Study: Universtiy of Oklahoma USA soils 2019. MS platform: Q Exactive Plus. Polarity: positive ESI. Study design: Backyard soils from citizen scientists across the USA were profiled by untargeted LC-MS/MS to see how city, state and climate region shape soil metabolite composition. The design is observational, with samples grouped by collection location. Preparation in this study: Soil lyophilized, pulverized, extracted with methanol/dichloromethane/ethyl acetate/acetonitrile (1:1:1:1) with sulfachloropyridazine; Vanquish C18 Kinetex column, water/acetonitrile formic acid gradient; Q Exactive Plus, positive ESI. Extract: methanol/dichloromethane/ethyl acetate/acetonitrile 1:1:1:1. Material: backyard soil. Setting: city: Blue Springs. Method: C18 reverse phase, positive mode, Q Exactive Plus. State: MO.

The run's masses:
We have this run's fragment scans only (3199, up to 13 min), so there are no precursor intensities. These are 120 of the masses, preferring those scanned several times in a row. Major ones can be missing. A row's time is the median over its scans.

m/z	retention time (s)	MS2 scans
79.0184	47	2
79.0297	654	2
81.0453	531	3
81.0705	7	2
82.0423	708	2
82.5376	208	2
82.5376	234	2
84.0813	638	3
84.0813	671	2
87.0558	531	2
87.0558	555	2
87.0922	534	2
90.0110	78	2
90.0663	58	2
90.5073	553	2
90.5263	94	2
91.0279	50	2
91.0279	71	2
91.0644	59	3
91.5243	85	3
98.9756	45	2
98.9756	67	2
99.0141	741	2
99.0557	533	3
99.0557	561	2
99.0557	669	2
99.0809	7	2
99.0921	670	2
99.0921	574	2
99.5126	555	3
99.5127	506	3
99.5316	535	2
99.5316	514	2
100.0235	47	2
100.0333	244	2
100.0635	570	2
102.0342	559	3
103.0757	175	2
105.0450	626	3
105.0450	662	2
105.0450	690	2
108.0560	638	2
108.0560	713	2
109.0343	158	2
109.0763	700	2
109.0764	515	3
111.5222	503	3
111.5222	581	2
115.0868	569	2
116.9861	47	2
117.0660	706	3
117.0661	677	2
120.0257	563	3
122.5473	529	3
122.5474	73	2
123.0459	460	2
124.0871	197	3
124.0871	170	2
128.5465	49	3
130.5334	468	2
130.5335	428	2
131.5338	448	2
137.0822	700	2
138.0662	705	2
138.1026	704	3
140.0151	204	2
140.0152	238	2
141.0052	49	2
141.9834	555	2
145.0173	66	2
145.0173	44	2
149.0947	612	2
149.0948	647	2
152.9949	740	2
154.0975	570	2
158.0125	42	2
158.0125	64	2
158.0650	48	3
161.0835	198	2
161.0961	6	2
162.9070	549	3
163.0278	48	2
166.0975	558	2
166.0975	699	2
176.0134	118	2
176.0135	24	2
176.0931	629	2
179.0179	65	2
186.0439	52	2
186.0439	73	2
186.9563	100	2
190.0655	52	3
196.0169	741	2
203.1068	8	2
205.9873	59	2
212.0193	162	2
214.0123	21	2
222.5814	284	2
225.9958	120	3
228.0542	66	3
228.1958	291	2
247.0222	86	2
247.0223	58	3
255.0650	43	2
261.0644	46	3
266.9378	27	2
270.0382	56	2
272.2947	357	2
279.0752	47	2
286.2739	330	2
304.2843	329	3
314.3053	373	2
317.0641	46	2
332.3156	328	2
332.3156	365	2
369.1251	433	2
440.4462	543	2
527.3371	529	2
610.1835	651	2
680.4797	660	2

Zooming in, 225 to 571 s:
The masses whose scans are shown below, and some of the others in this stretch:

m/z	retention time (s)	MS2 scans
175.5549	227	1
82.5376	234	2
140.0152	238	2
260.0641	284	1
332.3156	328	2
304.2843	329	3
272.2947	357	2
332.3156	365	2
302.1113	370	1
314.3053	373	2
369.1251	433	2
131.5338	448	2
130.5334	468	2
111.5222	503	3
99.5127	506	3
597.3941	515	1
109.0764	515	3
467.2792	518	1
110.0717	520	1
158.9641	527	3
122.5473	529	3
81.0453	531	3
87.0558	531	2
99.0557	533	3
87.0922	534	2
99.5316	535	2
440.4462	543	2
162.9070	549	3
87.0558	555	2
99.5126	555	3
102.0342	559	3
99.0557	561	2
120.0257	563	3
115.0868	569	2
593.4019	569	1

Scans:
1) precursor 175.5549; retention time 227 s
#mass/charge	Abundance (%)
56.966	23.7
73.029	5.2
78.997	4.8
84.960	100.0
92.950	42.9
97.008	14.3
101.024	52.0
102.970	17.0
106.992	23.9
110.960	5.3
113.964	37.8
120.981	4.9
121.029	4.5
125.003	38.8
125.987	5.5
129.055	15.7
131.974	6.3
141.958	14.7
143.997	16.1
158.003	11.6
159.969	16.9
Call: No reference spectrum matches. No confident formula.

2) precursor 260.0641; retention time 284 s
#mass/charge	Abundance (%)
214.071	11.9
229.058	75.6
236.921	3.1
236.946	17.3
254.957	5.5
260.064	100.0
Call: Ion formula probably C10H9F3N3O2+.

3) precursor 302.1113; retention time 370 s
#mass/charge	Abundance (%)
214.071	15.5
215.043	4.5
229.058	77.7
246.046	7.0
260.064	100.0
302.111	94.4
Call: Likely 2-ethyl-7-nitro-1-propyl-5-(trifluoromethyl)benzimidazole, CCCn1c(CC)nc2cc(C(F)(F)F)cc([N+](=O)[O-])c21 (C13H14F3N3O2, [M+H]+).
Fragment ions: m/z 302.111 C13H15F3N3O2+ (precursor) | m/z 260.064 C10H9F3N3O2+ (loss of C3H6) | m/z 229.058 C10H8F3N2O+ (loss of C3H7NO) | m/z 215.043 C9H6F3N2O+ (loss of C4H9NO) | m/z 214.071 C10H9F3N2+•
Ranked candidates for C13H14F3N3O2 [M+H]+: 2-ethyl-7-nitro-1-propyl-5-(trifluoromethyl)benzimidazole, CCCn1c(CC)nc2cc(C(F)(F)F)cc([N+](=O)[O-])c21: 70% | something else: 30%

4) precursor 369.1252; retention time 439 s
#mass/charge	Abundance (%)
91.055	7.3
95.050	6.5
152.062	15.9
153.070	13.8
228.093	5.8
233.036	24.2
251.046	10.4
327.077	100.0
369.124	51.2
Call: Tentatively diphenyl (4-propan-2-ylphenyl) phosphate, CC(C)c1ccc(OP(=O)(Oc2ccccc2)Oc2ccccc2)cc1 or a related isomer (C21H21O4P, [M+H]+).
Fragment ions: m/z 369.124 C21H22O4P+ (precursor) | m/z 327.077 C18H16O4P+ (loss of C3H6) | m/z 251.046 C12H12O4P+ | m/z 233.036 C12H10O3P+ | m/z 153.070 C12H9+ | m/z 152.062 C12H8+• | m/z 95.050 C6H7O+ | m/z 91.055 C7H7+

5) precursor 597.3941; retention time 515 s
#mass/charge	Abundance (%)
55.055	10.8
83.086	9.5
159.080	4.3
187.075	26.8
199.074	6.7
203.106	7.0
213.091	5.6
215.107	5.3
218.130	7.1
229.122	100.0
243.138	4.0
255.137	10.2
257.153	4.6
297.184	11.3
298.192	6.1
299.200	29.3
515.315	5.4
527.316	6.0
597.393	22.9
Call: Ion formula probably C40H53O4+.
Fragment ions: m/z 597.393 C40H53O4+ (precursor) | m/z 527.316 C35H43O4+ (loss of C5H10) | m/z 515.315 C34H43O4+ (loss of C6H10) | m/z 299.200 C20H27O2+ | m/z 257.153 C17H21O2+ | m/z 243.138 C16H19O2+ | m/z 229.122 C15H17O2+ | m/z 215.107 C14H15O2+ | m/z 213.091 C14H13O2+ | m/z 187.075 C12H11O2+ | m/z 159.080 C11H11O+ | m/z 83.086 C6H11+ | m/z 55.055 C4H7+

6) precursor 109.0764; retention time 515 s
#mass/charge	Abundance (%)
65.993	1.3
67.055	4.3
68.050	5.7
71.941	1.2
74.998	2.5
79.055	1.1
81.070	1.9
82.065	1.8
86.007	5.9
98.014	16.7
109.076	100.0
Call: The ion is C6H9N2+.

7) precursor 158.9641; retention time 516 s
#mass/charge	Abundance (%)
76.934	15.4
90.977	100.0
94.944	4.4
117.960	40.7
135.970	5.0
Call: Likely salt cluster ion.

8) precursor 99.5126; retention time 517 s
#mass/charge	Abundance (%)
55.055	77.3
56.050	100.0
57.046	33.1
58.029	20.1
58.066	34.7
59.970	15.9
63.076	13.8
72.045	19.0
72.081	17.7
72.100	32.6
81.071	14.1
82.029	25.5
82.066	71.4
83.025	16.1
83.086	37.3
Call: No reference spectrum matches. No confident formula.

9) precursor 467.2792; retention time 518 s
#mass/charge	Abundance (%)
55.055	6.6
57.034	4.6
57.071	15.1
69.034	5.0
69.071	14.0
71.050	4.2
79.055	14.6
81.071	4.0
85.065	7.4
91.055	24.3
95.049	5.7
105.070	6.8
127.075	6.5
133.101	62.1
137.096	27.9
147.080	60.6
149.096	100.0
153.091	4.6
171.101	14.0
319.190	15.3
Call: The ion is C29H39O5+.
Fragment ions: m/z 319.190 C19H27O4+ | m/z 171.101 C9H15O3+ | m/z 153.091 C9H13O2+ | m/z 149.096 C10H13O+ | m/z 147.080 C10H11O+ | m/z 137.096 C9H13O+ | m/z 133.101 C10H13+ | m/z 127.075 C7H11O2+ | m/z 105.070 C8H9+ | m/z 95.049 C6H7O+ | m/z 91.055 C7H7+ | m/z 85.065 C5H9O+ | m/z 81.071 C6H9+ | m/z 79.055 C6H7+ | m/z 71.050 C4H7O+ | m/z 69.071 C5H9+ | m/z 69.034 C4H5O+ | m/z 57.071 C4H9+ | m/z 57.034 C3H5O+ | m/z 55.055 C4H7+

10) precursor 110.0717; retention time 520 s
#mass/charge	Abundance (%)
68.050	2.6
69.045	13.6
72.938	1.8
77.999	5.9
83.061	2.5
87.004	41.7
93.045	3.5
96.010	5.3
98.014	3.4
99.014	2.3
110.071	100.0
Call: Ion formula probably C5H8N3+.

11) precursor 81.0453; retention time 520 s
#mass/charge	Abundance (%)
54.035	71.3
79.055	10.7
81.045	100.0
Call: C4H5N2+; most likely C4H4N2 as [M+H]+. No structure assigned.
Fragment ions: m/z 81.045 C4H5N2+ (precursor) | m/z 54.035 C3H4N+ (loss of HCN)
Ranked candidates for C4H4N2 [M+H]+: Pyrazine, c1cnccn1: 22% | Pyrimidine, c1cncnc1: 16% | Pyridazine, c1ccnnc1: 5% | something else: 57%

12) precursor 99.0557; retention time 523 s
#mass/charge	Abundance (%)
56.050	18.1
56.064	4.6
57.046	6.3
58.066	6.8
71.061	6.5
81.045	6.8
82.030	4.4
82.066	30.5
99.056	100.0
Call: C4H7N2O+; most likely C4H6N2O as [M+H]+. No structure assigned.
Fragment ions: m/z 99.056 C4H7N2O+ (precursor) | m/z 82.030 C4H4NO+ (loss of NH3) | m/z 81.045 C4H5N2+ (loss of H2O) | m/z 71.061 C3H7N2+ (loss of CO) | m/z 57.046 C2H5N2+ (loss of C2H2O) | m/z 56.050 C3H6N+ (loss of HNCO)

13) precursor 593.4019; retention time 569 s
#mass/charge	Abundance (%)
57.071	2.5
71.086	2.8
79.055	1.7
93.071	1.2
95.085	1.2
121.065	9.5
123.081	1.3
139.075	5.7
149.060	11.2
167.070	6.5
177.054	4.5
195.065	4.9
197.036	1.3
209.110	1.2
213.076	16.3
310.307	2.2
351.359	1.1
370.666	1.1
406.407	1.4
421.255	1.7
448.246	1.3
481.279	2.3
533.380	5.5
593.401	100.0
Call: C32H58NaO8+; most likely C32H58O8 as [M+Na]+. No structure assigned. Another ion of the same compound would help confirm this.
Fragment ions: m/z 593.401 C32H58NaO8+ (precursor) | m/z 481.279 C24H42NaO8+ | m/z 421.255 C22H38NaO6+ | m/z 213.076 C10H13O5+ | m/z 195.065 C10H11O4+ | m/z 177.054 C10H9O3+ | m/z 167.070 C9H11O3+ | m/z 149.060 C9H9O2+ | m/z 139.075 C8H11O2+ | m/z 123.081 C8H11O+ | m/z 121.065 C8H9O+ | m/z 95.085 C7H11+ | m/z 93.071 C7H9+ | m/z 79.055 C6H7+ | m/z 71.086 C5H11+ | m/z 57.071 C4H9+

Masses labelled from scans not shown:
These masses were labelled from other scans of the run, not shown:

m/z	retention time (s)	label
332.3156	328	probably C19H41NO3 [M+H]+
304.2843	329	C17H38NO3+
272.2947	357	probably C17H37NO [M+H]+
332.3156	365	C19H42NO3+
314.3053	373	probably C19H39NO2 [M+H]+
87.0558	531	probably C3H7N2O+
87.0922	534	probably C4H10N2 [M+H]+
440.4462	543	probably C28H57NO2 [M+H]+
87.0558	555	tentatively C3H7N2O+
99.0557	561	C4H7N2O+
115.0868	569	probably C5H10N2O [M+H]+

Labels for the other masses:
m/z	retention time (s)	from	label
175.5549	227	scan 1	unassigned
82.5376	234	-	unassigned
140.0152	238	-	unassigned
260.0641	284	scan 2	tentatively C10H9F3N3O2+
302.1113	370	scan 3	likely 2-ethyl-7-nitro-1-propyl-5-(trifluoromethyl)benzimidazole, C13H14F3N3O2 [M+H]+
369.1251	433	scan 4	tentatively diphenyl (4-propan-2-ylphenyl) phosphate or an isomer, C21H21O4P [M+H]+, usually a lab contaminant
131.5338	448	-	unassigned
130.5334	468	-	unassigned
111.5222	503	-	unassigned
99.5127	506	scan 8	unassigned
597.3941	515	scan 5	tentatively C40H53O4+
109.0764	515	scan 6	probably C6H9N2+
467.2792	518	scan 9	C29H39O5+
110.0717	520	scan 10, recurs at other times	tentatively C5H8N3+ (perhaps background, or a peak's tail)
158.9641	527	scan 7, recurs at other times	probably a salt cluster ion (perhaps background, or a peak's tail)
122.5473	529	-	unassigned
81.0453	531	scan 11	probably C4H4N2 [M+H]+
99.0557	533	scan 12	probably C4H6N2O [M+H]+
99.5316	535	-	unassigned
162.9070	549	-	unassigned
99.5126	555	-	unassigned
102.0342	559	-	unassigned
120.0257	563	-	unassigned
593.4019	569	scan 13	probably C32H58O8 [M+Na]+